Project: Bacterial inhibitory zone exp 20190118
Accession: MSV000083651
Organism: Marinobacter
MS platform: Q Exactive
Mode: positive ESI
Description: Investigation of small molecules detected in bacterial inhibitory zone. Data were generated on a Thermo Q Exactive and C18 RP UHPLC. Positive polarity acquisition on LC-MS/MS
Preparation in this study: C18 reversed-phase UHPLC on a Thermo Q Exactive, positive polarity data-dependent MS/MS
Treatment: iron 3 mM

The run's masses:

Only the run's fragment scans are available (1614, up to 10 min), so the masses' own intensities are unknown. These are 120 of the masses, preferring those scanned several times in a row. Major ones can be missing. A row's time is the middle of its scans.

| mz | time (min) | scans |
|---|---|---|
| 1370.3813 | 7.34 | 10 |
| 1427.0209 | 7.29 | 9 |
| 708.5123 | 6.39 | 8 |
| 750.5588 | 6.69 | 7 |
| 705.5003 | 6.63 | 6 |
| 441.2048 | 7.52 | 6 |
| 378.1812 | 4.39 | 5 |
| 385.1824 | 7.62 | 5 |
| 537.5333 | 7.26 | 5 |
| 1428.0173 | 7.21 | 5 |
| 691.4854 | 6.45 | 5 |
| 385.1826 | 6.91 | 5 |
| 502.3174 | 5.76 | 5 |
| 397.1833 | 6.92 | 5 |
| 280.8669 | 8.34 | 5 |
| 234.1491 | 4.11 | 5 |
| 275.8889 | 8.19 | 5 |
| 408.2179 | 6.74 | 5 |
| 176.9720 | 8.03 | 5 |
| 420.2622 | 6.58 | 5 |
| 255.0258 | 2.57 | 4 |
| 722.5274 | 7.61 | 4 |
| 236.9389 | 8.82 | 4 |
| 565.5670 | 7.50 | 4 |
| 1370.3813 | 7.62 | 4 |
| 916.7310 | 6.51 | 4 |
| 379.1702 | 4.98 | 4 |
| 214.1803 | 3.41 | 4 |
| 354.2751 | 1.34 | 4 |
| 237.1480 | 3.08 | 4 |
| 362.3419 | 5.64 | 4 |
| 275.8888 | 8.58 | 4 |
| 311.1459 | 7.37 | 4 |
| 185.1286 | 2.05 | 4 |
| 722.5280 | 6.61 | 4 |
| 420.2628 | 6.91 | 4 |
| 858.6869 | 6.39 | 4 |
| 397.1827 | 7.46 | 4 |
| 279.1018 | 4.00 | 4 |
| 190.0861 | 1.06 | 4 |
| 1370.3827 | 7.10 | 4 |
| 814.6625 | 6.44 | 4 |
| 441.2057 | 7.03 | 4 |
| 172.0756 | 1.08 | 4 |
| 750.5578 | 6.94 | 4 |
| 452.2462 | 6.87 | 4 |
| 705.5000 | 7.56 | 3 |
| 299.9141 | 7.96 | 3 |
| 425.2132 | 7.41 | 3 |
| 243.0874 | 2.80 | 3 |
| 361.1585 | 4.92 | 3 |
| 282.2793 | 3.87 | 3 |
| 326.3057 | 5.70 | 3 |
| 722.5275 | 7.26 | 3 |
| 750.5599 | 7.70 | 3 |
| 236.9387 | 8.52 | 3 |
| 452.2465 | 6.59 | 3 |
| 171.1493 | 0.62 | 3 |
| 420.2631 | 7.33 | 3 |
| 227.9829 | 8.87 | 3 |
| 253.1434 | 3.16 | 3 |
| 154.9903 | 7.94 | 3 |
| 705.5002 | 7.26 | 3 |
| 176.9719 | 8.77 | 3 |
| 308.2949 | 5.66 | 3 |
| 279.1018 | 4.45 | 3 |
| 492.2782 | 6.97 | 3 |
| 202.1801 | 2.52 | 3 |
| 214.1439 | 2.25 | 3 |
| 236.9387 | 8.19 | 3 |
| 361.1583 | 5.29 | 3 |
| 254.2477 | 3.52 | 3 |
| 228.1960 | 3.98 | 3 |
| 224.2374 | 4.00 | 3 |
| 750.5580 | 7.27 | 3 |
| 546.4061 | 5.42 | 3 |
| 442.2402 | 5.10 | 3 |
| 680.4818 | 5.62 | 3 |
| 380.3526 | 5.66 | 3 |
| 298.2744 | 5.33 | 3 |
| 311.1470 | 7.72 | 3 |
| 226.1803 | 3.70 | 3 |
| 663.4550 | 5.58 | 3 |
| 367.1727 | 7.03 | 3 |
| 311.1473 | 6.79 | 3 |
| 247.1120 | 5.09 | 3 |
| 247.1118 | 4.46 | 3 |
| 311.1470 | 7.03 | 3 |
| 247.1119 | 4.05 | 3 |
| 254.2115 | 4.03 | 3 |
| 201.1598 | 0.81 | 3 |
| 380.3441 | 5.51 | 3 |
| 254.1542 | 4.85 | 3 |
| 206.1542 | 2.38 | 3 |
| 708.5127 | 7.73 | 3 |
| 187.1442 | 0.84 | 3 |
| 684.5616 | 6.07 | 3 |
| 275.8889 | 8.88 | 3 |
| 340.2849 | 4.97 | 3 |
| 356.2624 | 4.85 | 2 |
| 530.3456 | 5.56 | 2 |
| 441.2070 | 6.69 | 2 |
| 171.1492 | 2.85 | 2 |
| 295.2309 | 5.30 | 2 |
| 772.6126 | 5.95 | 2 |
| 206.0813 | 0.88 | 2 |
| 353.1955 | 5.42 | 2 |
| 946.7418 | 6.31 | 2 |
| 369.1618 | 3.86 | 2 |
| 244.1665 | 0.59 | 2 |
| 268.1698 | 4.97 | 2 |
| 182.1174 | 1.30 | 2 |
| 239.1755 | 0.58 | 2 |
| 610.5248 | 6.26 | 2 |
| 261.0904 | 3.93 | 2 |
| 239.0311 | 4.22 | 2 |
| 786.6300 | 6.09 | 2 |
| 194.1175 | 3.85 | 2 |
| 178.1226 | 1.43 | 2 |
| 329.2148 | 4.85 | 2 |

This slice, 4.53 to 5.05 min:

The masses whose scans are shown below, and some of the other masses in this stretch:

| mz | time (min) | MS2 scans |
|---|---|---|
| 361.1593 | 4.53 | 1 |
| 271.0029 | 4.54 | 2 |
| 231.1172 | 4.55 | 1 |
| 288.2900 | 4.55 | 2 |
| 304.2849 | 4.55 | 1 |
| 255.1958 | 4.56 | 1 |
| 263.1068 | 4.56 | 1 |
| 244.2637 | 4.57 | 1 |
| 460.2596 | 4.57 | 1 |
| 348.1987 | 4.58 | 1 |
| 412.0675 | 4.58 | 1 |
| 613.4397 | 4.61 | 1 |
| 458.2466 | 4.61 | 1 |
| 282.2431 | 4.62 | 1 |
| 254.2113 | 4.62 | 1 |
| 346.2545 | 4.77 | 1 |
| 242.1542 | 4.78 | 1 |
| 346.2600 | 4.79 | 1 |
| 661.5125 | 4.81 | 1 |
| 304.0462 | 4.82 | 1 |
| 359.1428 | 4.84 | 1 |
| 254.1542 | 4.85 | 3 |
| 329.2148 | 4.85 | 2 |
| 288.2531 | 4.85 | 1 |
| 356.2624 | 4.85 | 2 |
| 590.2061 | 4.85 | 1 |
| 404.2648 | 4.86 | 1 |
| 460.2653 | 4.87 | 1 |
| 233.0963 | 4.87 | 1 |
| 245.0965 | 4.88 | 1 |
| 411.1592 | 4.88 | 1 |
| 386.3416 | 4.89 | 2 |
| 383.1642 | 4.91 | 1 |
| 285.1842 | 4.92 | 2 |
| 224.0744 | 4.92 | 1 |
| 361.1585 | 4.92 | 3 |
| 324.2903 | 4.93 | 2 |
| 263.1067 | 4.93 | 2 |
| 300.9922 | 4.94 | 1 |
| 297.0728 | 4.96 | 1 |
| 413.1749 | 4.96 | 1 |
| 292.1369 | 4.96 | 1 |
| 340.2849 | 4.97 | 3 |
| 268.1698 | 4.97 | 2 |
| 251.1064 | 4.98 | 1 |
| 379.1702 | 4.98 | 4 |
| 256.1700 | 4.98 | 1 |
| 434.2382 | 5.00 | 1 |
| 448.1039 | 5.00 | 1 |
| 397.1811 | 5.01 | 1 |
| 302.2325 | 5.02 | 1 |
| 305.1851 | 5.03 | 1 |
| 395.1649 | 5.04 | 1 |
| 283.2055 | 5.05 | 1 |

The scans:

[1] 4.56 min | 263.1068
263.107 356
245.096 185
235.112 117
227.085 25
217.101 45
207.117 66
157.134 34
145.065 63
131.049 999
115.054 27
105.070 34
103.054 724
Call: Composition C18H15O2+; not identified further. Estimated probability 1.00.
Assigned peaks:
103.054 = C8H7+
131.049 = C9H7O+
145.065 = C10H9O+
207.117 = C16H15+ (loss of C2O2)
217.101 = C17H13+ (loss of CH2O2)
235.112 = C17H15O+ (loss of CO)
245.096 = C18H13O+ (loss of H2O)
263.107 = C18H15O2+ precursor

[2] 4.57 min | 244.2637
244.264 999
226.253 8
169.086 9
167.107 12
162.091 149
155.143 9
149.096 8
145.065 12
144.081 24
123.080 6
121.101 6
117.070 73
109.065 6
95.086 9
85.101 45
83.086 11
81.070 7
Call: Ion formula probably C15H34NO+.

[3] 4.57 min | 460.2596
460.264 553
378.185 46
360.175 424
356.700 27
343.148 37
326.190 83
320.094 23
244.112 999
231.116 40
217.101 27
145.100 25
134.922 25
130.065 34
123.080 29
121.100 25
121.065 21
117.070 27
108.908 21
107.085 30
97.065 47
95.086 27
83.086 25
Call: Candidate ion formulas, none certain: C28H34N3O3+, score 0.68. If right, neutral C28H33N3O3, [M+H]+. Assuming C28H34N3O3+: assigned product ions: 378.185 C27H24NO+, 360.175 C27H22N+, 326.190 C24H24N+, 244.112 C18H14N+, 97.065 C6H9O+.

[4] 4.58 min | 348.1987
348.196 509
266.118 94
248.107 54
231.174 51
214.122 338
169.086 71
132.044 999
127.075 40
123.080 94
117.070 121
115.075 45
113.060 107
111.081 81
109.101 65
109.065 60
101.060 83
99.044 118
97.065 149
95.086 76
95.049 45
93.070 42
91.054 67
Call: Fragments with one fitting formula: 117.070 C9H9+, 113.060 C6H9O2+, 111.081 C7H11O+, 109.101 C8H13+, 109.065 C7H9O+, 101.060 C5H9O2+, 99.044 C5H7O2+, 97.065 C6H9O+, 95.086 C7H11+, 91.054 C7H7+.

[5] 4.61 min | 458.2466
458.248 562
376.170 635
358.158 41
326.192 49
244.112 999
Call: Candidate ion formulas, none certain: C25H36N3O3S+, score 0.09.

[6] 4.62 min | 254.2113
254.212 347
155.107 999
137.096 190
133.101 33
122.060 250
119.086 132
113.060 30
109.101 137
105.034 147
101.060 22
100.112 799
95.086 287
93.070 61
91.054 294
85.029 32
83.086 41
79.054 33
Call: Composition C15H28NO2+; not identified further. Estimated probability 0.99.
Assigned peaks:
83.086 = C6H11+
91.054 = C7H7+
93.070 = C7H9+
95.086 = C7H11+
100.112 = C6H14N+
105.034 = C7H5O+
109.101 = C8H13+
119.086 = C9H11+
122.060 = C7H8NO+
137.096 = C9H13O+
155.107 = C9H15O2+ (loss of C6H13N)
254.212 = C15H28NO2+ precursor

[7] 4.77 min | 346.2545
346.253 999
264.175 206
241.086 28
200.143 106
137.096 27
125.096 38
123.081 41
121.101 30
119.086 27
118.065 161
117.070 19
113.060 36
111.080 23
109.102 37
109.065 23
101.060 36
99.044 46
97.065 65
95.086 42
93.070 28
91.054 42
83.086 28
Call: Fragments with one fitting formula: 137.096 C9H13O+, 125.096 C8H13O+, 121.101 C9H13+, 119.086 C9H11+, 118.065 C8H8N+, 117.070 C9H9+, 113.060 C6H9O2+, 111.080 C7H11O+, 109.102 C8H13+, 109.065 C7H9O+, 101.060 C5H9O2+, 99.044 C5H7O2+, 97.065 C6H9O+, 95.086 C7H11+, 93.070 C7H9+, 91.054 C7H7+, 83.086 C6H11+. Possible markers: 91.054 (benzyl or tropylium).

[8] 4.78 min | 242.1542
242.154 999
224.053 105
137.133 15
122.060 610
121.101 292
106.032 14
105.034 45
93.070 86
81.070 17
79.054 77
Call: Composition C16H20NO+; not identified further. Estimated probability 1.00.
Assigned peaks:
79.054 = C6H7+
93.070 = C7H9+
105.034 = C7H5O+
121.101 = C9H13+
122.060 = C7H8NO+
242.154 = C16H20NO+ precursor

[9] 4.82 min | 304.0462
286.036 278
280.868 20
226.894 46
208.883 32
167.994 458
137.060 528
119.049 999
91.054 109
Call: C15H14NO2S2+; most likely C15H13NO2S2 as [M+H]+. No structure assigned. Estimated probability 0.97. Likely class: Benzothiazoles.
Assigned peaks:
91.054 = C7H7+
119.049 = C8H7O+
137.060 = C8H9O2+
167.994 = C7H6NS2+
286.036 = C15H12NOS2+ (loss of H2O)

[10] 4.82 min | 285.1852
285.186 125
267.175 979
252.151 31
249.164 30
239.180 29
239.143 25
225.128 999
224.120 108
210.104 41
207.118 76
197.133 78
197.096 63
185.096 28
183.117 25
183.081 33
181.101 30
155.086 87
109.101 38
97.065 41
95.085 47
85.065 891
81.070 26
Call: Composition C19H25O2+; not identified further. Estimated probability 1.00.
Assigned peaks:
85.065 = C5H9O+
95.085 = C7H11+
97.065 = C6H9O+
155.086 = C12H11+
197.096 = C14H13O+ (loss of C5H12O)
197.133 = C15H17+ (loss of C4H8O2)
207.118 = C16H15+
224.120 = C16H16O+•
225.128 = C16H17O+ (loss of C3H8O)
267.175 = C19H23O+ (loss of H2O)
285.186 = C19H25O2+ precursor

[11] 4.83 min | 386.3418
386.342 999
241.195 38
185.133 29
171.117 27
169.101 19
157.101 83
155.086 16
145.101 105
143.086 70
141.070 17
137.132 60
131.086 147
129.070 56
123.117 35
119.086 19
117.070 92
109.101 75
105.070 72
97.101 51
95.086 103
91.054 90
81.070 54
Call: Composition C26H44NO+; not identified further. Estimated probability 1.00.
Assigned peaks:
81.070 = C6H9+
91.054 = C7H7+
95.086 = C7H11+
97.101 = C7H13+
105.070 = C8H9+
109.101 = C8H13+
117.070 = C9H9+
119.086 = C9H11+
123.117 = C9H15+
129.070 = C10H9+
131.086 = C10H11+
137.132 = C10H17+
141.070 = C11H9+
143.086 = C11H11+
145.101 = C11H13+
155.086 = C12H11+
157.101 = C12H13+
169.101 = C13H13+
171.117 = C13H15+
185.133 = C14H17+
241.195 = C18H25+
386.342 = C26H44NO+ precursor

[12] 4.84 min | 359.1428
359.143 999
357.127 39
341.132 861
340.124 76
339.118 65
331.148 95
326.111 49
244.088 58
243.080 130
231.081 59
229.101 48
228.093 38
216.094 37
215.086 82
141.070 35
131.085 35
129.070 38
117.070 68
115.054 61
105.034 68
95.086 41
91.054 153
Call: Candidate ion formulas, none certain: C27H19O+, score 0.50; C19H23N2O3S+, score 0.49. Assuming C27H19O+: fragments: 341.132 C27H17+, 331.148 C26H19+, 243.080 C18H11O+, 231.081 C17H11O+, 229.101 C18H13+, 215.086 C17H11+, 141.070 C11H9+, 129.070 C10H9+, 117.070 C9H9+, 115.054 C9H7+, 105.034 C7H5O+, 91.054 C7H7+. Neutral losses: H2O to 341.132, CO to 331.148.

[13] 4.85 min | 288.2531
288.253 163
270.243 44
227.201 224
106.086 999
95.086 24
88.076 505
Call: Lauryl diethanolamide, CCCCCCCCCCCC(=O)N(CCO)CCO or a close isomer (C16H33NO3, [M+H]+). Estimated probability 0.99.
Chance of each structure for C16H33NO3 [M+H]+:
16% Lauryl diethanolamide, CCCCCCCCCCCC(=O)N(CCO)CCO
84% none of these
Assigned peaks:
88.076 = C4H10NO+
106.086 = C4H12NO2+
227.201 = C14H27O2+ (loss of C2H7NO)
270.243 = C16H32NO2+ (loss of H2O)
288.253 = C16H34NO3+ precursor

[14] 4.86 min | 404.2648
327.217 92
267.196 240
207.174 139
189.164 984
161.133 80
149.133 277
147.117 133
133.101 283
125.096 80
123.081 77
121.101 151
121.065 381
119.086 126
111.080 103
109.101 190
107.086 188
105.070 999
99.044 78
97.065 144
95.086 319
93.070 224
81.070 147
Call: C20H38NO7+; most likely C20H34O7 as [M+NH4]+. No structure assigned. Estimated probability 0.80.
Assigned peaks:
81.070 = C6H9+
93.070 = C7H9+
95.086 = C7H11+
97.065 = C6H9O+
99.044 = C5H7O2+
105.070 = C8H9+
107.086 = C8H11+
109.101 = C8H13+
111.080 = C7H11O+
119.086 = C9H11+
121.065 = C8H9O+
121.101 = C9H13+
125.096 = C8H13O+
133.101 = C10H13+
147.117 = C11H15+
149.133 = C11H17+
161.133 = C12H17+
189.164 = C14H21+
207.174 = C14H23O+
267.196 = C16H27O3+
327.217 = C18H31O5+ (loss of C2H7NO2)

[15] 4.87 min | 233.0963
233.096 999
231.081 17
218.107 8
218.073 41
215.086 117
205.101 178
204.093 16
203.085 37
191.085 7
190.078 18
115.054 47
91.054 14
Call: Composition C17H13O+; not identified further. Estimated probability 1.00.
Assigned peaks:
91.054 = C7H7+
115.054 = C9H7+
190.078 = C15H10+•
203.085 = C16H11+ (loss of CH2O)
205.101 = C16H13+ (loss of CO)
215.086 = C17H11+ (loss of H2O)
218.073 = C16H10O+•
233.096 = C17H13O+ precursor

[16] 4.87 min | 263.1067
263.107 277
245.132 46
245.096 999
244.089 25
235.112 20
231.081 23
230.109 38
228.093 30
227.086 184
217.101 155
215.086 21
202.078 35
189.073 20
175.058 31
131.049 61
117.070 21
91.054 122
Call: C18H15O2+; most likely C18H14O2 as [M+H]+. No structure assigned. Estimated probability 0.85.
Assigned peaks:
91.054 = C7H7+
131.049 = C9H7O+
217.101 = C17H13+ (loss of CH2O2)
227.086 = C18H11+ (loss of 2 H2O)
245.096 = C18H13O+ (loss of H2O)
263.107 = C18H15O2+ precursor

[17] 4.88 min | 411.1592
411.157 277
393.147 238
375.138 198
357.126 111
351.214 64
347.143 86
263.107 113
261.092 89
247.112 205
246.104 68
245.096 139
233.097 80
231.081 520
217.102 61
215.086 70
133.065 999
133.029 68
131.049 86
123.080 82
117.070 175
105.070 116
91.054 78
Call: C27H23O4+; most likely C27H22O4 as [M+H]+. No structure assigned. Estimated probability 0.78.
Assigned peaks:
91.054 = C7H7+
105.070 = C8H9+
117.070 = C9H9+
131.049 = C9H7O+
133.029 = C8H5O2+
133.065 = C9H9O+
215.086 = C17H11+
217.102 = C17H13+
231.081 = C17H11O+
233.097 = C17H13O+
245.096 = C18H13O+
247.112 = C18H15O+
261.092 = C18H13O2+
263.107 = C18H15O2+
347.143 = C26H19O+ (loss of CH2O2 + H2O)
375.138 = C27H19O2+ (loss of 2 H2O)
411.157 = C27H23O4+ precursor

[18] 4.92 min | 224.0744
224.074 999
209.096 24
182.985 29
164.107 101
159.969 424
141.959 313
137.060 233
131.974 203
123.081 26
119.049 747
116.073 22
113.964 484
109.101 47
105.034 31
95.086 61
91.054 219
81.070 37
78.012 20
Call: Ion formula probably C11H14NO2S+. Estimated probability 0.74.
Assigned peaks:
81.070 = C6H9+
91.054 = C7H7+
95.086 = C7H11+
105.034 = C7H5O+
109.101 = C8H13+
113.964 = C3NO2S+
119.049 = C8H7O+
137.060 = C8H9O2+ (loss of C3H5NS)
164.107 = C10H14NO+ (loss of COS)
224.074 = C11H14NO2S+ precursor

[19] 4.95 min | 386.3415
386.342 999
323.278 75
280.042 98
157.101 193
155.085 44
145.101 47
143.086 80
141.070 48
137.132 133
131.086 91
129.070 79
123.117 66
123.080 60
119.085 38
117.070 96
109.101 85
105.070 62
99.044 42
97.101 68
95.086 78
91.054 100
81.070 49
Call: Composition C26H44NO+; not identified further. Estimated probability 1.00.
Assigned peaks:
81.070 = C6H9+
91.054 = C7H7+
95.086 = C7H11+
97.101 = C7H13+
105.070 = C8H9+
109.101 = C8H13+
117.070 = C9H9+
119.085 = C9H11+
123.117 = C9H15+
129.070 = C10H9+
131.086 = C10H11+
137.132 = C10H17+
141.070 = C11H9+
143.086 = C11H11+
145.101 = C11H13+
155.085 = C12H11+
157.101 = C12H13+
386.342 = C26H44NO+ precursor

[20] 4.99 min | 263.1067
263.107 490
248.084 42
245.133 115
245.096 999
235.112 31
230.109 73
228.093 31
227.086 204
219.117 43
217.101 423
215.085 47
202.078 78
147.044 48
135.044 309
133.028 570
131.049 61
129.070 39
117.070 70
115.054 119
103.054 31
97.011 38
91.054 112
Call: Composition C18H15O2+; not identified further. Estimated probability 1.00.
Assigned peaks:
91.054 = C7H7+
115.054 = C9H7+
117.070 = C9H9+
131.049 = C9H7O+
133.028 = C8H5O2+
135.044 = C8H7O2+
147.044 = C9H7O2+
215.085 = C17H11+ (loss of CH4O2)
217.101 = C17H13+ (loss of CH2O2)
219.117 = C17H15+ (loss of CO2)
227.086 = C18H11+ (loss of 2 H2O)
245.096 = C18H13O+ (loss of H2O)
263.107 = C18H15O2+ precursor

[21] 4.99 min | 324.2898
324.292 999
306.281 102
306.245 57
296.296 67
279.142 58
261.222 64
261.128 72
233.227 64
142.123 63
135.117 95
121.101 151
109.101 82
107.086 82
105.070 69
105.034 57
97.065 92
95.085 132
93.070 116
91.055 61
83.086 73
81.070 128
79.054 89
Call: Composition C20H38NO2+; not identified further. Estimated probability 1.00.
Assigned peaks:
79.054 = C6H7+
81.070 = C6H9+
83.086 = C6H11+
91.055 = C7H7+
93.070 = C7H9+
95.085 = C7H11+
97.065 = C6H9O+
105.034 = C7H5O+
105.070 = C8H9+
107.086 = C8H11+
109.101 = C8H13+
121.101 = C9H13+
135.117 = C10H15+
142.123 = C8H16NO+
233.227 = C17H29+ (loss of C3H9NO2)
324.292 = C20H38NO2+ precursor

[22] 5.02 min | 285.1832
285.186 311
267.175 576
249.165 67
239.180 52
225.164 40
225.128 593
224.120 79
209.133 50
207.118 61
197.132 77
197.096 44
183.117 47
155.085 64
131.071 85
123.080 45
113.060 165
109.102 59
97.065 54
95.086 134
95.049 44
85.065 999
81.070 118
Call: Fragments with one fitting formula: 155.085 C12H11+, 131.071 C6H11O3+, 113.060 C6H9O2+, 109.102 C8H13+, 97.065 C6H9O+, 95.086 C7H11+, 85.065 C5H9O+, 81.070 C6H9+.

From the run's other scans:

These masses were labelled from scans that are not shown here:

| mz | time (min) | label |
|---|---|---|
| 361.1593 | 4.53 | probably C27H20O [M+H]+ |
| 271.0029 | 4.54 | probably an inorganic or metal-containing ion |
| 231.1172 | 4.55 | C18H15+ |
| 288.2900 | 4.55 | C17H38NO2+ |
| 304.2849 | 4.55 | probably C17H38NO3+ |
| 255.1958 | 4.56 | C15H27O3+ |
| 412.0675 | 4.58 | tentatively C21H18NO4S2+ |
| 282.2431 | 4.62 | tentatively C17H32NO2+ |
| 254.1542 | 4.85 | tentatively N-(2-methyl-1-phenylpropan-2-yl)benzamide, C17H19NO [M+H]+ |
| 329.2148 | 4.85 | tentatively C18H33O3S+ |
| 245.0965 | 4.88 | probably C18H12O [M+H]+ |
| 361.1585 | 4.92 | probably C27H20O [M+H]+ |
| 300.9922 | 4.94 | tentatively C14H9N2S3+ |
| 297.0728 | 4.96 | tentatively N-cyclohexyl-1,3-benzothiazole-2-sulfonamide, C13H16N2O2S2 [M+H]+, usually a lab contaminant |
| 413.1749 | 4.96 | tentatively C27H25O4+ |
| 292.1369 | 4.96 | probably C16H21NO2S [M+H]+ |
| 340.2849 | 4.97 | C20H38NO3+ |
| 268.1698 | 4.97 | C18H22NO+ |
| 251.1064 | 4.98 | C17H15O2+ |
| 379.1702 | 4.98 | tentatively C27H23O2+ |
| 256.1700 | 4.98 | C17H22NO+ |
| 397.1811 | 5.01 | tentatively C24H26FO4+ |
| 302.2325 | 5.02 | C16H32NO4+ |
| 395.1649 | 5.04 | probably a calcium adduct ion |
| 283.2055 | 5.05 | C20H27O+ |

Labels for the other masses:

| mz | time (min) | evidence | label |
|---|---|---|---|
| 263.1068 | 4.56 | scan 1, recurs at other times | C18H15O2+ (perhaps background, or a peak's tail) |
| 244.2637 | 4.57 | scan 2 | tentatively C15H34NO+ |
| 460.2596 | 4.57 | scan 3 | unlabelled |
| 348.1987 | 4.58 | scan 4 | unlabelled |
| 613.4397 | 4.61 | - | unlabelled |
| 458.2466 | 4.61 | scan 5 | unlabelled |
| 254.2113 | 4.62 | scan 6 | C15H28NO2+ |
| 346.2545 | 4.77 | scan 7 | unlabelled |
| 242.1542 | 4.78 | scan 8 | C16H20NO+ |
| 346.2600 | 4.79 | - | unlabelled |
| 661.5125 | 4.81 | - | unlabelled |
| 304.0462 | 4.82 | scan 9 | probably C15H13NO2S2 [M+H]+ |
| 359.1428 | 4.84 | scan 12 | unlabelled |
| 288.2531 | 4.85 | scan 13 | Lauryl diethanolamide or an isomer, C16H33NO3 [M+H]+, usually a lab contaminant |
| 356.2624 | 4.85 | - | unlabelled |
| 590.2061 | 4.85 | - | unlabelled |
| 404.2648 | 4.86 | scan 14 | probably C20H34O7 [M+NH4]+ |
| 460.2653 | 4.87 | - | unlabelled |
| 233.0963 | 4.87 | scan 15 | C17H13O+ |
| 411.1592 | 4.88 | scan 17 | probably C27H22O4 [M+H]+ |
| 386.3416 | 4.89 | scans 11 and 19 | C26H44NO+ |
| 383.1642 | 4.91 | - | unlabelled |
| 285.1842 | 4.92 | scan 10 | C19H25O2+ |
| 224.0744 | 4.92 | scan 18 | tentatively C11H14NO2S+ |
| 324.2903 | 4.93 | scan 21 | C20H38NO2+ |
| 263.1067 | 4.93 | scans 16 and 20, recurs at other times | probably C18H14O2 [M+H]+ (perhaps background, or a peak's tail) |
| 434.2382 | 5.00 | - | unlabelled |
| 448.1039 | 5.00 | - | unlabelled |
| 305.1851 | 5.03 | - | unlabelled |